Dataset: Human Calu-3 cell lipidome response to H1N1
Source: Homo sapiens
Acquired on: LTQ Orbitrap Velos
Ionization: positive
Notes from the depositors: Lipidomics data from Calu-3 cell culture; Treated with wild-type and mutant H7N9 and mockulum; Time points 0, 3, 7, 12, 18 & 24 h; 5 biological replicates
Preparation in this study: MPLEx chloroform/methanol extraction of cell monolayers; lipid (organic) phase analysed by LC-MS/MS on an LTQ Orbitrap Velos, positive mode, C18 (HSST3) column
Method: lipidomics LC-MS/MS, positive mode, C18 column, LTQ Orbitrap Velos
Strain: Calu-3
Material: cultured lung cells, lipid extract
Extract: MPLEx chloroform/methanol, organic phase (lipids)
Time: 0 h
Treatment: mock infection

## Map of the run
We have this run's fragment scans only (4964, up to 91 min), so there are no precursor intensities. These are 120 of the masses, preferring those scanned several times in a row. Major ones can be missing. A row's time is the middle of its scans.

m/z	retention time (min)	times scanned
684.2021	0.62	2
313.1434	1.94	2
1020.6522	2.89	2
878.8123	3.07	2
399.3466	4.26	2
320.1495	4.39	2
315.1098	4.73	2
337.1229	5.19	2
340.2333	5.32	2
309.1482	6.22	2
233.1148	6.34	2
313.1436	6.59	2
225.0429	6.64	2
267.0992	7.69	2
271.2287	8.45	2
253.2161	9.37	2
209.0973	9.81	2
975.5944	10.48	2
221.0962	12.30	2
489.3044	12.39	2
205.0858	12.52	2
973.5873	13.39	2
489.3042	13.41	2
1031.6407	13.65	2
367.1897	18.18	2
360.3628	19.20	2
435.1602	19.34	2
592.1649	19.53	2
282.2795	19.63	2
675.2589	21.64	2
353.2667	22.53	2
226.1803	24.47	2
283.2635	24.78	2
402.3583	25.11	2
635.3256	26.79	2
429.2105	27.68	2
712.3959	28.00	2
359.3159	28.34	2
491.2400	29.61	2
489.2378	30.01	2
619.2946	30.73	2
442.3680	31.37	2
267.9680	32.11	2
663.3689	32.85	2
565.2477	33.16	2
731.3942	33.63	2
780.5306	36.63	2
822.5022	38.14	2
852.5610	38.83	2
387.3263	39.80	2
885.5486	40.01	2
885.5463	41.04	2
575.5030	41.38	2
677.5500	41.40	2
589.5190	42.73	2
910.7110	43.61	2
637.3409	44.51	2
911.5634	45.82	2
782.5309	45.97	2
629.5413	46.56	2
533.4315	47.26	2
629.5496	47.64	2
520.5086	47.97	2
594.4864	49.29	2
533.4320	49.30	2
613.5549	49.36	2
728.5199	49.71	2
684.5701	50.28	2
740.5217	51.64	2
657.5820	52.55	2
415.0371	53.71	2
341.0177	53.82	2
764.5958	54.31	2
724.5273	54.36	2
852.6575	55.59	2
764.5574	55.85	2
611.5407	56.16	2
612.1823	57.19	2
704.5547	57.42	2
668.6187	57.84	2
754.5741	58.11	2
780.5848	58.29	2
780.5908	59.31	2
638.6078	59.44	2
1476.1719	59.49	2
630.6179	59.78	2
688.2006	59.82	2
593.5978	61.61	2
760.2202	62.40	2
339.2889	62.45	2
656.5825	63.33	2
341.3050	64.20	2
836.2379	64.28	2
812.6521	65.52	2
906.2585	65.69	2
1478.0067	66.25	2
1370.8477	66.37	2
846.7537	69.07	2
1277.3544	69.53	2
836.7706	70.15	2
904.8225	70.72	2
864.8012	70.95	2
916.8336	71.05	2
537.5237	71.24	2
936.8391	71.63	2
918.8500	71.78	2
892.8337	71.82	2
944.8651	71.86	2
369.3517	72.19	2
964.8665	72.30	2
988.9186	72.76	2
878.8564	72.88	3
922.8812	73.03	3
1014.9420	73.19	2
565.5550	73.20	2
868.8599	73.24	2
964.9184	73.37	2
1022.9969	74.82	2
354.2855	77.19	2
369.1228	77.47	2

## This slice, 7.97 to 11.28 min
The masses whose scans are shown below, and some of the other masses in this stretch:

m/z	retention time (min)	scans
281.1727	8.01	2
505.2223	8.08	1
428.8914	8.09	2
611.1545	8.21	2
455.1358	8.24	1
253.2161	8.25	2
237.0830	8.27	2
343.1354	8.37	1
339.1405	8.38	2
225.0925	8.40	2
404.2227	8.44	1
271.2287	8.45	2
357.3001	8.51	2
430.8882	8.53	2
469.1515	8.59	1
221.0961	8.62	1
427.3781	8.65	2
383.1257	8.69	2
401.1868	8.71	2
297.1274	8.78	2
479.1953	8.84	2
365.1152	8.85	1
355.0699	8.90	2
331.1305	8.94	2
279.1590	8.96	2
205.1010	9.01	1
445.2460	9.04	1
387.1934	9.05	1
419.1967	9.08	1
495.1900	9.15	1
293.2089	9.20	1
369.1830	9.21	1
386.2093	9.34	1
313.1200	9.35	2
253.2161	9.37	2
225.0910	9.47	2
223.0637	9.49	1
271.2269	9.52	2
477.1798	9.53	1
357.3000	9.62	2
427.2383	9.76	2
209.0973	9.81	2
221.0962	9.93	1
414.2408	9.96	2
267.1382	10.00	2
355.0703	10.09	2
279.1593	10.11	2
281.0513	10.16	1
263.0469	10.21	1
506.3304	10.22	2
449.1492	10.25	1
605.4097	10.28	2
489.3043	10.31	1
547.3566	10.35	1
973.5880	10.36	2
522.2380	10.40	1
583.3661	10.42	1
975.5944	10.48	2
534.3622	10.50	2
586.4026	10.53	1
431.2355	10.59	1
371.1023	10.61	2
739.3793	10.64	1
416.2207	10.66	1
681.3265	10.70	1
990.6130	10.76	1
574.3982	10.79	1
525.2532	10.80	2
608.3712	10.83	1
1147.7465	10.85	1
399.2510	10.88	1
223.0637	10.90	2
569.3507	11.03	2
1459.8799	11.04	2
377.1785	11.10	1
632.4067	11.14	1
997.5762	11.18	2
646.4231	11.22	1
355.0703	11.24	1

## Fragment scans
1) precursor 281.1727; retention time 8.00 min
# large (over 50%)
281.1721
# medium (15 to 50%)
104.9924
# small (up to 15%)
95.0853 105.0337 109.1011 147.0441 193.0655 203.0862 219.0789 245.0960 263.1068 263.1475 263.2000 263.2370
Best ion formula, uncertain: C14H26NaO4+. This spectrum alone may not be enough to confirm it.

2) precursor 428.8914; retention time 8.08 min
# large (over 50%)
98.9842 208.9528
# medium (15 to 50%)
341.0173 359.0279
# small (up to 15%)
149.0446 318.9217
[M+H]+ of C9H15Cl6O4P; probably Tris(1,3-dichloro-2-propyl) phosphate, O=P(OC(CCl)CCl)(OC(CCl)CCl)OC(CCl)CCl or a near isomer.
Assigned peaks:
- 208.9528 = C3H8Cl2O4P+
Ranked candidates for C9H15Cl6O4P [M+H]+:
- Tris(1,3-dichloro-2-propyl) phosphate, O=P(OC(CCl)CCl)(OC(CCl)CCl)OC(CCl)CCl, p=0.40
- something else, p=0.60

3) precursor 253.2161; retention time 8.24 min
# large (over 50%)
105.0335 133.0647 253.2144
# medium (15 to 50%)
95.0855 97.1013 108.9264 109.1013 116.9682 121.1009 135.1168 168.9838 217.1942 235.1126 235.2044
Ion formula C16H29O2+; adduct and structure open.

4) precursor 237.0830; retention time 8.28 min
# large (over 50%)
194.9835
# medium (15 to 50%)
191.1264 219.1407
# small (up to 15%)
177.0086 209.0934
Reads as inorganic or metal-containing ion. A better scan would help confirm this.

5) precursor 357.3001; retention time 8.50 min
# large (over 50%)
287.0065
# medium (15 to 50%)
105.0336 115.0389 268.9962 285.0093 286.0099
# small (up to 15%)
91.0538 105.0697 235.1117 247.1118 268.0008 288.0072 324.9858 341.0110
Likely formula C21H40O4 ([M+H]+, ion C21H41O4+).

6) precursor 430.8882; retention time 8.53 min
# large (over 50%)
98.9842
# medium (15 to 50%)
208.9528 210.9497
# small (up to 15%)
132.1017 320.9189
Reads as inorganic or metal-containing ion.

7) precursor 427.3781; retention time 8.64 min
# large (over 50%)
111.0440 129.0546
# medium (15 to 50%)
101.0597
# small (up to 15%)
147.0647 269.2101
Likely formula C26H50O4 ([M+H]+, ion C26H51O4+). Likely class: Fatty Acyls.
Assigned peaks:
- 269.2101 = C16H29O3+
- 147.0647 = C6H11O4+
- 129.0546 = C6H9O3+
- 111.0440 = C6H7O2+
- 101.0597 = C5H9O2+
Ranked candidates for C26H50O4 [M+H]+:
- bis(8-methylnonyl) hexanedioate, CC(C)CCCCCCCOC(=O)CCCCC(=O)OCCCCCCCC(C)C, p=0.21
- didecyl hexanedioate, CCCCCCCCCCOC(=O)CCCCC(=O)OCCCCCCCCCC, p=0.08
- bis(5-methyl-2-propan-2-ylhexyl) hexanedioate, CC(C)CCC(COC(=O)CCCCC(=O)OCC(CCC(C)C)C(C)C)C(C)C, p=0.03
- something else, p=0.68

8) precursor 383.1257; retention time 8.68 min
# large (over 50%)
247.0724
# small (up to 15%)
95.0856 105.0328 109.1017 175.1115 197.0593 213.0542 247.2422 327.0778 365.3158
Best ion formula, uncertain: C23H20NaO4+. A better scan would help confirm this.
Assigned peaks:
- 247.0724 = C15H12NaO2+
- 213.0542 = C13H9O3+
- 197.0593 = C13H9O2+
- 175.1115 = C12H15O+
- 109.1017 = C8H13+
- 105.0328 = C7H5O+
- 95.0856 = C7H11+

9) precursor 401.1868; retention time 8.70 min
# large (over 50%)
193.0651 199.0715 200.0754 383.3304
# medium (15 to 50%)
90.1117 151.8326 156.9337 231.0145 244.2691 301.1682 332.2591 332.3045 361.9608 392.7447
Best ion formula, uncertain: C25H25N2O3+. A better scan would help confirm this.

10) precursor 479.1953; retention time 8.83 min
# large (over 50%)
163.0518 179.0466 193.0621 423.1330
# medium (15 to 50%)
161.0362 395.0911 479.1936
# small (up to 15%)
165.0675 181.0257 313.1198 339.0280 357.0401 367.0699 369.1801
Best ion formula, uncertain: C21H37O8P2+.
Assigned peaks:
- 479.1936 = precursor
- 423.1330 = C17H29O8P2+ (C4H8 lost)
- 367.0699 = C13H21O8P2+
- 313.1198 = C15H22O5P+
- 193.0621 = C7H14O4P+
- 181.0257 = C5H10O5P+
- 179.0466 = C6H12O4P+
- 165.0675 = C6H14O3P+
- 163.0518 = C6H12O3P+
- 161.0362 = C6H10O3P+

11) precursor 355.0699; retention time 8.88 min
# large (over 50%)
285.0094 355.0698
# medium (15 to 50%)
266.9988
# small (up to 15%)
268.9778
Reads as siloxane background ion.

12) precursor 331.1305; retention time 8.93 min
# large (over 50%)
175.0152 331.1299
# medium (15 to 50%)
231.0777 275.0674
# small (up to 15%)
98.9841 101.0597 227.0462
Best ion formula, uncertain: C15H24O6P+.
Assigned peaks:
- 331.1299 = precursor
- 275.0674 = C11H16O6P+ (C4H8 lost)
- 231.0777 = C10H16O4P+
- 227.0462 = C10H12O4P+
- 175.0152 = C6H8O4P+
- 101.0597 = C5H9O2+
- 98.9841 = H4O4P+
Ranked candidates for C15H23O6P [M+H]+:
- CCCCOP(=O)(OCC1(CO)COC1)Oc1ccccc1 (in silico), p=0.15
- something else, p=0.85

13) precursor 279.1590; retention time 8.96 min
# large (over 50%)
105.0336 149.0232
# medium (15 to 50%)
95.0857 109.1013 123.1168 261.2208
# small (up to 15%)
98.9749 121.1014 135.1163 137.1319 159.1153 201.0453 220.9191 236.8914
Tentatively Dibutyl phthalate, CCCCOC(=O)c1ccccc1C(=O)OCCCC or a related isomer (C16H22O4, [M+H]+).
Assigned peaks:
- 149.0232 = C8H5O3+
- 137.1319 = C10H17+
- 135.1163 = C10H15+
- 123.1168 = C9H15+
- 121.1014 = C9H13+
- 109.1013 = C8H13+
- 105.0336 = C7H5O+
- 95.0857 = C7H11+

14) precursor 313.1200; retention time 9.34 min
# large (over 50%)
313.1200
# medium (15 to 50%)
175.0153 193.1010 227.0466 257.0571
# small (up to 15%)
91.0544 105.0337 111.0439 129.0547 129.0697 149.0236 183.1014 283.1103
Candidate ion formulas, none certain: C15H22O5P+ 0.73; C16H22ClO4+ 0.15; C20H18NaO2+ 0.09. If right, neutral C15H21O5P, [M+H]+. If C15H22O5P+: peaks explained: 283.1103 C14H20O4P+, 257.0571 C11H14O5P+, 227.0466 C10H12O4P+, 175.0153 C6H8O4P+, 129.0697 C10H9+, 111.0439 C6H7O2+, 105.0337 C7H5O+, 91.0544 C7H7+. Neutral losses: C4H8 to 257.0571.

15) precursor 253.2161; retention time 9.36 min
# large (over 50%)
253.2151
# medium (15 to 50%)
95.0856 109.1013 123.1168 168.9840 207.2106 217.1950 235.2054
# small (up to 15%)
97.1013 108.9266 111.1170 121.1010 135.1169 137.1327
Ion formula C16H29O2+; adduct and structure open.
Assigned peaks:
- 253.2151 = precursor
- 235.2054 = C16H27O+ (H2O lost)
- 217.1950 = C16H25+ (2 H2O lost)
- 207.2106 = C15H27+ (CH2O2 lost)
- 137.1327 = C10H17+
- 135.1169 = C10H15+
- 123.1168 = C9H15+
- 121.1010 = C9H13+
- 111.1170 = C8H15+
- 109.1013 = C8H13+
- 97.1013 = C7H13+
- 95.0856 = C7H11+

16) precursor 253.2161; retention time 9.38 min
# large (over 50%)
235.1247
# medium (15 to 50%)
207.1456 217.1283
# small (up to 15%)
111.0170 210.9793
Ion formula C16H29O2+; adduct and structure open. A better scan would help confirm this. Some main peaks are unassigned, so the spectrum may be mixed.

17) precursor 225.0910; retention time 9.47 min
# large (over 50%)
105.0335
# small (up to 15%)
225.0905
Likely formula C15H12O2 ([M+H]+, ion C15H13O2+).
Assigned peaks:
- 225.0905 = precursor
- 105.0335 = C7H5O+
Ranked candidates for C15H12O2 [M+H]+:
- Dibenzoylmethane, O=C(CC(=O)c1ccccc1)c1ccccc1, p=0.29
- phenyl-(3-phenyloxiran-2-yl)methanone, O=C(c1ccccc1)C1OC1c1ccccc1, p=0.04
- something else, p=0.67

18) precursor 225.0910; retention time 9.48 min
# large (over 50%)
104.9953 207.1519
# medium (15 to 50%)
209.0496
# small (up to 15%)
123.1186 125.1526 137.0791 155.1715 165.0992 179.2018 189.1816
Ion formula C15H13O2+; adduct and structure open. A better scan would help confirm this. Some main peaks are unassigned, so the spectrum may be mixed.

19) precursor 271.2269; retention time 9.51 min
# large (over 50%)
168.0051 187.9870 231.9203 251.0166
Best ion formula, uncertain: C16H31O3+. This ion alone may not settle the call.

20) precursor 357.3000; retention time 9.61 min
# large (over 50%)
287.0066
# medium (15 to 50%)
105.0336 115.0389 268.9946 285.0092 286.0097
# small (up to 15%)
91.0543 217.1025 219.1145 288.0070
Likely formula C21H40O4 ([M+H]+, ion C21H41O4+).

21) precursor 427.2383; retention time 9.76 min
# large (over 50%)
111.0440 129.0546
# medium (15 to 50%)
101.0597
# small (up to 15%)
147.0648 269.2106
Candidate ion formulas, none certain: C19H41O6P2+ 0.35. Low-mass fragments fit 129.0546 C6H9O3+, 111.0440 C6H7O2+, 101.0597 C5H9O2+.

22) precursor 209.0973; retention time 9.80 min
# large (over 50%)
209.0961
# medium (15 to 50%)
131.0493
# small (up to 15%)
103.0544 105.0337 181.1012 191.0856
Likely formula C15H12O ([M+H]+, ion C15H13O+).
Assigned peaks:
- 209.0961 = precursor
- 191.0856 = C15H11+ (H2O lost)
- 181.1012 = C14H13+ (CO lost)
- 131.0493 = C9H7O+ (C6H6 lost)
- 105.0337 = C7H5O+
- 103.0544 = C8H7+
Ranked candidates for C15H12O [M+H]+:
- Chalcone, O=C(C=Cc1ccccc1)c1ccccc1, p=0.49
- something else, p=0.51

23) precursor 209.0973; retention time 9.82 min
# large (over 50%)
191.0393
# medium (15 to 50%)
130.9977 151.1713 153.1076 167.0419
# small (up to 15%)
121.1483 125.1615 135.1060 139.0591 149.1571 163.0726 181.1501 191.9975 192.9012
Ion formula C15H13O+; adduct and structure open. A better scan would help confirm this. Some main peaks are unassigned, so the spectrum may be mixed.

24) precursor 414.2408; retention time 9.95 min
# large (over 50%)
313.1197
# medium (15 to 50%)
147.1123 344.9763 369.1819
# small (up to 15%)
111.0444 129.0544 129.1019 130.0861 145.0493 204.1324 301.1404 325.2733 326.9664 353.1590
Neutral losses: C2H7N to 369.1819. Low-mass fragments fit 147.1123 C6H15N2O2+, 130.0861 C6H12NO2+, 111.0444 C6H7O2+.

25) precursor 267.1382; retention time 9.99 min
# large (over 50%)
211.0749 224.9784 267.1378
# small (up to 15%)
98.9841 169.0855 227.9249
Likely formula C18H18O2 ([M+H]+, ion C18H19O2+).

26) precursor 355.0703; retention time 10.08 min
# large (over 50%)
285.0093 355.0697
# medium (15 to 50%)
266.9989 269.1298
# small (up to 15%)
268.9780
Reads as siloxane background ion.

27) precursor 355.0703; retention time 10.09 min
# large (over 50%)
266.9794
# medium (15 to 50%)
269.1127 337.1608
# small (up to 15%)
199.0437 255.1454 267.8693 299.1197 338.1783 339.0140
Reads as siloxane background ion. A better scan would help confirm this.

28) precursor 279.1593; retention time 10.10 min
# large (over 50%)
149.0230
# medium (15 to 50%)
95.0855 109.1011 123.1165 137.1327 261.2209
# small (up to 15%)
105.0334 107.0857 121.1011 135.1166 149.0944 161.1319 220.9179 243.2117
Likely formula C16H22O4 ([M+H]+, ion C16H23O4+).
Assigned peaks:
- 161.1319 = C12H17+
- 149.0230 = C8H5O3+
- 137.1327 = C10H17+
- 135.1166 = C10H15+
- 123.1165 = C9H15+
- 121.1011 = C9H13+
- 109.1011 = C8H13+
- 107.0857 = C8H11+
- 105.0334 = C7H5O+
- 95.0855 = C7H11+

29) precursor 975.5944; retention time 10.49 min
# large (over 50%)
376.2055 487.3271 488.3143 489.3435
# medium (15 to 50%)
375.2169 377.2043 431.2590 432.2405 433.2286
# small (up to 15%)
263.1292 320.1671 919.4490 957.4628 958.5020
Best ion formula, uncertain: C58H87O8P2+. What was isolated is the M+2 isotope of that ion.

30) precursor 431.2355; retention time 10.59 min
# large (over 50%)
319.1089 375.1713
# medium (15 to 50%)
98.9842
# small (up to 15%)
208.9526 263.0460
Candidate ion formulas, none certain: C25H36O4P+ 0.14. Neutral losses: C4H8 to 375.1713.

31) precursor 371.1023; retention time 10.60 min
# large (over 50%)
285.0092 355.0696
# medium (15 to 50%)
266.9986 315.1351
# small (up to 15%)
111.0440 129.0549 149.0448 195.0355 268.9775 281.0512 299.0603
Low-mass fragments fit 129.0549 C6H9O3+, 111.0440 C6H7O2+.

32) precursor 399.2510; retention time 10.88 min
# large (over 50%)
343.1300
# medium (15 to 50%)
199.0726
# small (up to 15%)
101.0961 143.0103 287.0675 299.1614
Ion formula C18H40O7P+; adduct and structure open. Some main peaks are unassigned, so the spectrum may be mixed.

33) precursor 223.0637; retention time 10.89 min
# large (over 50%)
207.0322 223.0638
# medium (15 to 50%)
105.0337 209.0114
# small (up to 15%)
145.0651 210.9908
Reads as siloxane background ion.

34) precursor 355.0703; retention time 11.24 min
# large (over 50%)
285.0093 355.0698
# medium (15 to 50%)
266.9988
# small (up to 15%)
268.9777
Reads as siloxane background ion.

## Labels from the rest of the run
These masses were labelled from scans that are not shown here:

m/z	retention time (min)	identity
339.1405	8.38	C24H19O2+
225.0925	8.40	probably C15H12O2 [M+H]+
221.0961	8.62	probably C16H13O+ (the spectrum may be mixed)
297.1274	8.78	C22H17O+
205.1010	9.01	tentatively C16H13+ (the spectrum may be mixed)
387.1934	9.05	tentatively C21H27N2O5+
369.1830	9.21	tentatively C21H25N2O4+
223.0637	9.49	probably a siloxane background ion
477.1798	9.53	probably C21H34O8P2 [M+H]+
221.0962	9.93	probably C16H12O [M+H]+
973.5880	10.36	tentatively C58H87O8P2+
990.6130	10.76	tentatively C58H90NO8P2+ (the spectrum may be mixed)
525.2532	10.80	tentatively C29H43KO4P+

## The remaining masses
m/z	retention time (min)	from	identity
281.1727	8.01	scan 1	tentatively C14H26NaO4+
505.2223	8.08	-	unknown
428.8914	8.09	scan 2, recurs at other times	likely Tris(1,3-dichloro-2-propyl) phosphate or an isomer, C9H15Cl6O4P [M+H]+, usually a lab contaminant (perhaps background, or a peak's tail)
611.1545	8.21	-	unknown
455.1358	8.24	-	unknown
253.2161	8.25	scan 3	probably C16H29O2+
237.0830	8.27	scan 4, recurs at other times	probably an inorganic or metal-containing ion (perhaps background, or a peak's tail)
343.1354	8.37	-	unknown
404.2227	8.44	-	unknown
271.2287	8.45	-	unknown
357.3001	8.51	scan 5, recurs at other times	probably C21H40O4 [M+H]+ (perhaps background, or a peak's tail)
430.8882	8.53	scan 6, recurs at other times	probably an inorganic or metal-containing ion (perhaps background, or a peak's tail)
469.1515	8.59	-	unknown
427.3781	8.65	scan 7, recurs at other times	probably C26H50O4 [M+H]+ (perhaps background, or a peak's tail)
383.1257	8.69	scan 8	tentatively C23H20NaO4+
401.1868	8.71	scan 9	tentatively C25H25N2O3+
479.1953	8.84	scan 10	tentatively C21H37O8P2+
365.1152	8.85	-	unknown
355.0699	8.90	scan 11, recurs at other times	probably a siloxane background ion (perhaps background, or a peak's tail)
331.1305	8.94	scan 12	tentatively C15H24O6P+
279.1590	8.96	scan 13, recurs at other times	tentatively Dibutyl phthalate or an isomer, C16H22O4 [M+H]+, usually a lab contaminant (perhaps background, or a peak's tail)
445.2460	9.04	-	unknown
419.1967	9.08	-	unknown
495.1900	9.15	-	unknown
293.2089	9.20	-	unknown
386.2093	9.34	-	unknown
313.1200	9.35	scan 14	unknown
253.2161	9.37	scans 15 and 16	C16H29O2+
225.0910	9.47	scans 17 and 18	probably C15H12O2 [M+H]+
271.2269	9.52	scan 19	tentatively C16H31O3+
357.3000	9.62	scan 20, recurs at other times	probably C21H40O4 [M+H]+ (perhaps background, or a peak's tail)
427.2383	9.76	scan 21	unknown
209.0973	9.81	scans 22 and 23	probably C15H12O [M+H]+
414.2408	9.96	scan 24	unknown
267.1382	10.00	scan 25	probably C18H18O2 [M+H]+
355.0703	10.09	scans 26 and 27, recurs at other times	probably a siloxane background ion (perhaps background, or a peak's tail)
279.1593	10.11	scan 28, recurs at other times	probably C16H22O4 [M+H]+ (perhaps background, or a peak's tail)
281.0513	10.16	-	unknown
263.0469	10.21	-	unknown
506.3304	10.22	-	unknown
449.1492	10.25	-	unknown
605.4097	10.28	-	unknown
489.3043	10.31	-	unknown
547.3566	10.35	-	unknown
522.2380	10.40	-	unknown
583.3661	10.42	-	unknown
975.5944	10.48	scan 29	perhaps an isotope peak of C58H87O8P2+
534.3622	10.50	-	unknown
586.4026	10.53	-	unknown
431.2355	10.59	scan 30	unknown
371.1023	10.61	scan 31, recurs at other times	unknown (perhaps background, or a peak's tail)
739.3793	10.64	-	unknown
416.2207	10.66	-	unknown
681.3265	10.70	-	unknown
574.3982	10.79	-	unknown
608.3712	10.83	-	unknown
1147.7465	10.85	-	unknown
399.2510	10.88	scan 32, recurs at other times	probably C18H40O7P+ (the spectrum may be mixed) (perhaps background, or a peak's tail)
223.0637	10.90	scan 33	probably a siloxane background ion
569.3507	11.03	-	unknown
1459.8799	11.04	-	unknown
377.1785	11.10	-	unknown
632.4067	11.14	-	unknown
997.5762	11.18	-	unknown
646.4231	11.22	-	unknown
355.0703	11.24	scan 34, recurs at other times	probably a siloxane background ion (perhaps background, or a peak's tail)